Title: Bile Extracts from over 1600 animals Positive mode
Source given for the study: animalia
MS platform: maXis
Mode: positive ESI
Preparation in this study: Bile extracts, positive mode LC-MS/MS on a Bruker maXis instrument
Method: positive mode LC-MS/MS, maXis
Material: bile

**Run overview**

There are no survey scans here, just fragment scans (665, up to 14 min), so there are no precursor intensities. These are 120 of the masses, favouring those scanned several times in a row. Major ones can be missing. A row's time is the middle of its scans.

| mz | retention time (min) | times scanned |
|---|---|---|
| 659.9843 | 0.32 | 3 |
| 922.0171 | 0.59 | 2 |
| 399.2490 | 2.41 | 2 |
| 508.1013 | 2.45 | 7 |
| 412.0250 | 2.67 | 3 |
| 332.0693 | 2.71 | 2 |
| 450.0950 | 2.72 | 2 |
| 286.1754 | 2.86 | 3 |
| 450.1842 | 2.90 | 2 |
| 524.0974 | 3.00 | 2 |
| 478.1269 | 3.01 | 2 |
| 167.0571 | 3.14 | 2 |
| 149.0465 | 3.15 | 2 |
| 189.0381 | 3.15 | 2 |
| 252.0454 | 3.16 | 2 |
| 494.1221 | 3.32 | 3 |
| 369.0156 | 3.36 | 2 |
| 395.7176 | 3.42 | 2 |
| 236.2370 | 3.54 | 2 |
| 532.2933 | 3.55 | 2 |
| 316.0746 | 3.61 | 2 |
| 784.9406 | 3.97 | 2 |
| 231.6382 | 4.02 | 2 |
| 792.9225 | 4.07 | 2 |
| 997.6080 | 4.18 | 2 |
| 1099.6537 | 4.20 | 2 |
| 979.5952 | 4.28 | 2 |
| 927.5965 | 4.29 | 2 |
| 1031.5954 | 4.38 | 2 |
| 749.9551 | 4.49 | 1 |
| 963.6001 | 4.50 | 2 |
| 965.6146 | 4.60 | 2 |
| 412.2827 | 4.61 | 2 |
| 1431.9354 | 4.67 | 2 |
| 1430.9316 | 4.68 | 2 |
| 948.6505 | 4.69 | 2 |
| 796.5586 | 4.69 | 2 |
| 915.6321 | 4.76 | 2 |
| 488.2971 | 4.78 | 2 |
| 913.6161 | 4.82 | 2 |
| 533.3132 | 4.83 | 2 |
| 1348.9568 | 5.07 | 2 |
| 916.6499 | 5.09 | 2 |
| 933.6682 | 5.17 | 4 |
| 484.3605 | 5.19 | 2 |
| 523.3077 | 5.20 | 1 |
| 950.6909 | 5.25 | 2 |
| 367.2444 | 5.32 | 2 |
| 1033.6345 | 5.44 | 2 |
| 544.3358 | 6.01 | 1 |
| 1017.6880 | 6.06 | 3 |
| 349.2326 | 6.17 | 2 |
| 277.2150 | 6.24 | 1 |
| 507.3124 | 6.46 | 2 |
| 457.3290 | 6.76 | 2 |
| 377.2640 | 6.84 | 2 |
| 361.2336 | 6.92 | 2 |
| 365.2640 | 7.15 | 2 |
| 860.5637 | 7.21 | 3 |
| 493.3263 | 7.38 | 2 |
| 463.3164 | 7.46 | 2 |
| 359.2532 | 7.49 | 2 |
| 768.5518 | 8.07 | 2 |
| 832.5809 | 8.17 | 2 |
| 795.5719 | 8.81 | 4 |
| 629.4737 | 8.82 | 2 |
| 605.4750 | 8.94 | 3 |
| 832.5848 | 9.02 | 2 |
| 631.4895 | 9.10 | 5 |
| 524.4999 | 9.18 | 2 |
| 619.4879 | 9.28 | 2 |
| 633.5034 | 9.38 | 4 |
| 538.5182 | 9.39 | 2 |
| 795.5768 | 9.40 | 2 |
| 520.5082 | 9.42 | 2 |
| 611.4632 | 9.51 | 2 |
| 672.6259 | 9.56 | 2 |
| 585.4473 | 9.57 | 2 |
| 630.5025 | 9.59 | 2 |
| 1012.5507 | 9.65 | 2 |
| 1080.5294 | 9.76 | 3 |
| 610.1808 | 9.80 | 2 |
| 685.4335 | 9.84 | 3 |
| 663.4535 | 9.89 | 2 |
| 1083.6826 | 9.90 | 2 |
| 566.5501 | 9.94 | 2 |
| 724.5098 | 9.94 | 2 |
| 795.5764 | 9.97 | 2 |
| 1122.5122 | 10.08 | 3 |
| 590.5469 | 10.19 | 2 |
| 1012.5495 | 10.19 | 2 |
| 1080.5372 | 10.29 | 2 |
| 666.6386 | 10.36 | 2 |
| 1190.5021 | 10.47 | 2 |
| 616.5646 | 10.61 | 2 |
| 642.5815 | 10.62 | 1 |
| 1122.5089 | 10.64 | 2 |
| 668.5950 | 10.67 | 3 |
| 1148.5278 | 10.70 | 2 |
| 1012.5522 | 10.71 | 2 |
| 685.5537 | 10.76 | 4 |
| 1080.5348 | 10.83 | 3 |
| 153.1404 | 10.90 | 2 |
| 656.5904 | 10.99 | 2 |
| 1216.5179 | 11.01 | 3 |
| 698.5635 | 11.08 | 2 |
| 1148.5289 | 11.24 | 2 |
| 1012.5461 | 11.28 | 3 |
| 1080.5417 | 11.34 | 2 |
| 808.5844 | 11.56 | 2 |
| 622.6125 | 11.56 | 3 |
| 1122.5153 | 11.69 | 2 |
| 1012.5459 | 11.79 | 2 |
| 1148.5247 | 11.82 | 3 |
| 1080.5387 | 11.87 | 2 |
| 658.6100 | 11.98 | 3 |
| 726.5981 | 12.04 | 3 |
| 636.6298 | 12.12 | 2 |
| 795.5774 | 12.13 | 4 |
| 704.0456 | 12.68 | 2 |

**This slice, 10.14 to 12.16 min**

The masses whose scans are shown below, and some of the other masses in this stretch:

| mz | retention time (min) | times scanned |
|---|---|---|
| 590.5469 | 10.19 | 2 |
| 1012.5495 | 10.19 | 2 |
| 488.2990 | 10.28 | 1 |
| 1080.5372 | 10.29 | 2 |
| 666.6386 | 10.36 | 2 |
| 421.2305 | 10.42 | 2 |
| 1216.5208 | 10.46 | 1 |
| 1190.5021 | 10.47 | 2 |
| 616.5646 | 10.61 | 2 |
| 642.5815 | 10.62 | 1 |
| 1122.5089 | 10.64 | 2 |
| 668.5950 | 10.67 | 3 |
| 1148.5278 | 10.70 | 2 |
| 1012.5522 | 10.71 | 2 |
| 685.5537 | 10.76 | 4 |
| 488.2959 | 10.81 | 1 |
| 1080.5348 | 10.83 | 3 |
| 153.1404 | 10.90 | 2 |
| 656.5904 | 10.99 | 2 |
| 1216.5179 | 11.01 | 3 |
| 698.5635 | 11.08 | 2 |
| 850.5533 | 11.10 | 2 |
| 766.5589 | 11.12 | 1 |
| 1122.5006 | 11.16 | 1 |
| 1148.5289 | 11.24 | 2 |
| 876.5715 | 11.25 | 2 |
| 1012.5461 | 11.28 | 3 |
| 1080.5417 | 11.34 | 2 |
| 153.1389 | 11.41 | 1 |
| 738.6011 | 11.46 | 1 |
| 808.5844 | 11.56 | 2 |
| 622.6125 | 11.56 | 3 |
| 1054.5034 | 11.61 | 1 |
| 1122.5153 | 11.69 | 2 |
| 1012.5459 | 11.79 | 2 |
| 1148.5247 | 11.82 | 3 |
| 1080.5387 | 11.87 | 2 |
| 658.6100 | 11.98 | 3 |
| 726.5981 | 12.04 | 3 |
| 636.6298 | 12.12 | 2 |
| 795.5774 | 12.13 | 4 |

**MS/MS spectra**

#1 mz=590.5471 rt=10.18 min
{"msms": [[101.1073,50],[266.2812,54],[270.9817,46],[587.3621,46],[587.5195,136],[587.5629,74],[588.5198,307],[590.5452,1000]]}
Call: Likely inorganic or metal-containing ion. This scan alone may not settle the call.

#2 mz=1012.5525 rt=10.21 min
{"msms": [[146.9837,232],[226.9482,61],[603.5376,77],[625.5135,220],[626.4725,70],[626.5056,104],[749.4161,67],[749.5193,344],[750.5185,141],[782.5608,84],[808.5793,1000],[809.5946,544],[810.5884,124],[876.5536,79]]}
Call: Ion C53H84NNaO14P+, likely [M+Na]+ of C53H84NO14P; structure open. This scan alone may not settle the call.
Structure candidates for C53H84NO14P [M+Na]+, most likely first:
  Ridaforolimus, COC1CC2CCC(C)C(O)(O2)C(=O)C(=O)N2CCCCC2C(=O)OC(C(C)CC2CCC(OP(C)(C)=O)C(OC)C2)CC(=O)C(C)C=C(C)C(O)C(OC)C(=O)C(C)CC(C)C=CC=CC=C1C 34%
  COC1CC2CCC(C)C(O)(O2)C(=O)C(=O)N2CCCCC2C(=O)OC(C(C)CC2CCC(OP(C)(C)=O)C(OC)C2)CC(=O)C(C)=CC(C)C(O)C(OC)C(=O)C(C)CC(C)C=CC=CC=C1C 5%
  COC1CC2CCC(C)C(O)(O2)C(=O)C(=O)N2CCCCC2C(=O)OC(CCCC2CCC(OP(C)(C)=O)C(OC)C2)CC(=O)C(C)C=C(C)C(O)C(OC)C(=O)C(C)CC(C)C=CC=CC=C1C 4%
  COC1CC2CCC(C)C(O)(O2)C(=O)C(=O)N2CCCCC2C(=O)OC(C(C)CCOC2CCC(OP(C)(C)=O)CC2)CC(=O)C(C)C=C(C)C(O)C(OC)C(=O)C(C)CC(C)C=CC=CC=C1C 4%
  other 53%

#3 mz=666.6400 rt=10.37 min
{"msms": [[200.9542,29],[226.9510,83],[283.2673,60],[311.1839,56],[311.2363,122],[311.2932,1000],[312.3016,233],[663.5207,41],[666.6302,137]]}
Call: Tentative composition C42H84NO4+.
Peak assignments:
  283.2673 = C18H35O2+
  311.2932 = C20H39O2+

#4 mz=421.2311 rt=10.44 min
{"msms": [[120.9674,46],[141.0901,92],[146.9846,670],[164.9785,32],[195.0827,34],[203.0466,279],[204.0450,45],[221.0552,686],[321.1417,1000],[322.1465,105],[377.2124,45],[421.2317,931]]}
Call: Ion C18H39NaO7P+, likely [M+Na]+ of C18H39O7P; structure open.

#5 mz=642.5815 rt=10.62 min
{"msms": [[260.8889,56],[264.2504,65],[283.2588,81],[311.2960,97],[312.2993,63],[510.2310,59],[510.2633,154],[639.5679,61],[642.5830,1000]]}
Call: Tentative composition C42H76NO3+. This scan alone may not settle the call.

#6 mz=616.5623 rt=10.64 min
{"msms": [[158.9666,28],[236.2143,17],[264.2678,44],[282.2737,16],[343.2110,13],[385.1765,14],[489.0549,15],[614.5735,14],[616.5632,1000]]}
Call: Tentative composition C40H74NO3+. This scan alone may not settle the call.

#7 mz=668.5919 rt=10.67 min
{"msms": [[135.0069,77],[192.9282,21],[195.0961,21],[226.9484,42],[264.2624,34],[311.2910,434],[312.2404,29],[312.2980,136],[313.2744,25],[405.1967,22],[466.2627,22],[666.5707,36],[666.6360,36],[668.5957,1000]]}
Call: Tentative composition C44H78NO3+. This scan alone may not settle the call.

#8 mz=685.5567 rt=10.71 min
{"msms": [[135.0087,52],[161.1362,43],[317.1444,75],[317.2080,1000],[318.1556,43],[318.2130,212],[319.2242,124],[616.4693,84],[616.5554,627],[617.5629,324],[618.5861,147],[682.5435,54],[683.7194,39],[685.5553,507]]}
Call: Ion C45H74NaO3+, likely [M+Na]+ of C45H74O3; structure open. This scan alone may not settle the call.
Peak assignments:
  317.2080 = C18H30NaO3+
  319.2242 = C18H32NaO3+
  685.5553 = precursor

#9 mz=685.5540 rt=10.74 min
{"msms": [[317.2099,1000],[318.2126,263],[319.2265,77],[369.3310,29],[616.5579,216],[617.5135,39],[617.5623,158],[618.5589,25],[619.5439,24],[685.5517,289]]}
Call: Ion C45H74NaO3+, likely [M+Na]+ of C45H74O3; structure open. This scan alone may not settle the call.

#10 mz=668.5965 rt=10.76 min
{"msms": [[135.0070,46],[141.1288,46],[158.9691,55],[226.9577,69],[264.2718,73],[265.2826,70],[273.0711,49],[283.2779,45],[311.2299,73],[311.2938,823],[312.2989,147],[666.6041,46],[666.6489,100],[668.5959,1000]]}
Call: Tentative composition C44H78NO3+. This scan alone may not settle the call.
Peak assignments:
  141.1288 = C9H17O+
  264.2718 = C18H34N+
  311.2938 = C20H39O2+
  668.5959 = precursor

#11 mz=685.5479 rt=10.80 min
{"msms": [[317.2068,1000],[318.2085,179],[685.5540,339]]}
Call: Ion C45H74NaO3+, likely [M+Na]+ of C45H74O3; structure open. Likely class: Steroids and steroid derivatives.
Peak assignments:
  317.2068 = C18H30NaO3+
  685.5540 = precursor

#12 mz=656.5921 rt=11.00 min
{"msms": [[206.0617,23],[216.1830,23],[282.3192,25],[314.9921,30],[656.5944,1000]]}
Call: Tentative composition C41H79NNaO3+. Another ion of the same compound would help confirm this.

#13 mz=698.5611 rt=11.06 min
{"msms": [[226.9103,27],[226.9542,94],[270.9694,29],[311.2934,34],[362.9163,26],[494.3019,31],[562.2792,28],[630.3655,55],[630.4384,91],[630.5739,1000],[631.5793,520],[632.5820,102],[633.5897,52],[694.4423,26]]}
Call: Likely inorganic or metal-containing ion.

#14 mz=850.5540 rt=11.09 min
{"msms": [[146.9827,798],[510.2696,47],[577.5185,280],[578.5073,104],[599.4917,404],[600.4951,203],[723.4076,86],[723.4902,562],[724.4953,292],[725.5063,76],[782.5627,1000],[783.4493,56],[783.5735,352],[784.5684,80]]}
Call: Tentative composition C45H82NNaO10P+. Another ion of the same compound would help confirm this.
Peak assignments:
  146.9827 = C2H5NaO4P+

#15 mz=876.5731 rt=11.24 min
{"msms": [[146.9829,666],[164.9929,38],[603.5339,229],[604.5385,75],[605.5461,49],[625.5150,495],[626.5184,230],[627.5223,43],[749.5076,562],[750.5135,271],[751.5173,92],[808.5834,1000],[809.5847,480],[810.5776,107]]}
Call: Tentative composition C47H84NNaO10P+. Another ion of the same compound would help confirm this.
Peak assignments:
  146.9829 = C2H5NaO4P+

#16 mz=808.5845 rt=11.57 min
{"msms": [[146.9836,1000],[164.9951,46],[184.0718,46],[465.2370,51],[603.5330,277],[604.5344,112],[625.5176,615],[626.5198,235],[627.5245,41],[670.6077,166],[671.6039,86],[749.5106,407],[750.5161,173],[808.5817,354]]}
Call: Ion formula C44H84NNaO8P+; adduct and structure open. Likely class: Glycerophospholipids.
Peak assignments:
  465.2370 = C23H39NaO6P+
  671.6039 = C42H80NaO4+
  749.5106 = C41H75NaO8P+ (C3H9N lost)
  808.5817 = precursor

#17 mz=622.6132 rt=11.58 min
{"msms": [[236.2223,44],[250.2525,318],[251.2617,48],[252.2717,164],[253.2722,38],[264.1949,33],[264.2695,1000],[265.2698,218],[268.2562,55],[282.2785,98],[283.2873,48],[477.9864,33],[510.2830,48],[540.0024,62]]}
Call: Fragments are those of a ceramide. Mass fits Cer 40:1;O2, C40H79NO3, as [M+H]+.
Peak assignments:
  250.2525 = C17H32N+
  252.2717 = C17H34N+
  264.2695 = C18H34N+
  282.2785 = C18H36NO+

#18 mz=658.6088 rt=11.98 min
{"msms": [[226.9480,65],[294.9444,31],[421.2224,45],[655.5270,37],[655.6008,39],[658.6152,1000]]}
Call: Ion formula C41H81NNaO3+; adduct and structure open. Another ion of the same compound would help confirm this.

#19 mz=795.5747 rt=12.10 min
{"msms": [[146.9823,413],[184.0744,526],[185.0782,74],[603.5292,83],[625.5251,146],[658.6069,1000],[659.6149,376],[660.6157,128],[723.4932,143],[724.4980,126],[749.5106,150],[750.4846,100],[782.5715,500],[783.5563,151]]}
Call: Tentative composition C45H81NO8P+.

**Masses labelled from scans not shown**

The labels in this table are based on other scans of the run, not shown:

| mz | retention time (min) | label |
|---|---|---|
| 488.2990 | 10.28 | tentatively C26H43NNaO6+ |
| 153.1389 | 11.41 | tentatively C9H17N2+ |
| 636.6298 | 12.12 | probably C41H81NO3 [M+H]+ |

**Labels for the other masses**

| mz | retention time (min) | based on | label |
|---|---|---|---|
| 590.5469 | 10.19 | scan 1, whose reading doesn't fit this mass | unlabelled |
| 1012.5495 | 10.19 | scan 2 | probably C53H84NO14P [M+Na]+ |
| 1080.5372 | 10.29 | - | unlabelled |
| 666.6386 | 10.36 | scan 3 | tentatively C42H84NO4+ |
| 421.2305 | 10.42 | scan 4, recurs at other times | probably C18H39O7P [M+Na]+ (perhaps background, or a peak's tail) |
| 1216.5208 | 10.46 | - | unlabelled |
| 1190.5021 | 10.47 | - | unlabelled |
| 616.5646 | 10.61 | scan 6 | tentatively C40H74NO3+ |
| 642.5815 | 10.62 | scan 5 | tentatively C42H76NO3+ |
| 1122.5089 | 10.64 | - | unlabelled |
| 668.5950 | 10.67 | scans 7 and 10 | tentatively C44H78NO3+ |
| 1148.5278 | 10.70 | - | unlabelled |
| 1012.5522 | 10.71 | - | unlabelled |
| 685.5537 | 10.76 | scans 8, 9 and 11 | probably C45H74O3 [M+Na]+ |
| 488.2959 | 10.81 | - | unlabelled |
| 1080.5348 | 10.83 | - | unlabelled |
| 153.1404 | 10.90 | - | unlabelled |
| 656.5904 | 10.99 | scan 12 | tentatively C41H79NNaO3+ |
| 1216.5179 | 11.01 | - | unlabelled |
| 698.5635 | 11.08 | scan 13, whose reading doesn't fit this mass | unlabelled |
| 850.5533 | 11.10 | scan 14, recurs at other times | tentatively C45H82NNaO10P+ (perhaps background, or a peak's tail) |
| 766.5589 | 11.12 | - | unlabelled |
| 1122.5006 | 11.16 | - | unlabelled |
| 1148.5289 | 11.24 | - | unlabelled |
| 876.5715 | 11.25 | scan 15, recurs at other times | tentatively C47H84NNaO10P+ (perhaps background, or a peak's tail) |
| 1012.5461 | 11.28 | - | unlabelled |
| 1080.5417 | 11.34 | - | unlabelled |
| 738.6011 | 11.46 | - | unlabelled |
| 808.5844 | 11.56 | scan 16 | C44H84NNaO8P+ |
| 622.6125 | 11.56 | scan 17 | Cer 40:1;O2, C40H79NO3 [M+H]+ |
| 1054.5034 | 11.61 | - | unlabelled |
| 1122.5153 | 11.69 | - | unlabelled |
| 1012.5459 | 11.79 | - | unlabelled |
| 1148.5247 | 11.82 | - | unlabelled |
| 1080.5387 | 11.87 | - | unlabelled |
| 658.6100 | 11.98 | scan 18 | probably C41H81NNaO3+ |
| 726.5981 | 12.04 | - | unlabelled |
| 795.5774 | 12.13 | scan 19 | perhaps an isotope peak of C45H81NO8P+ |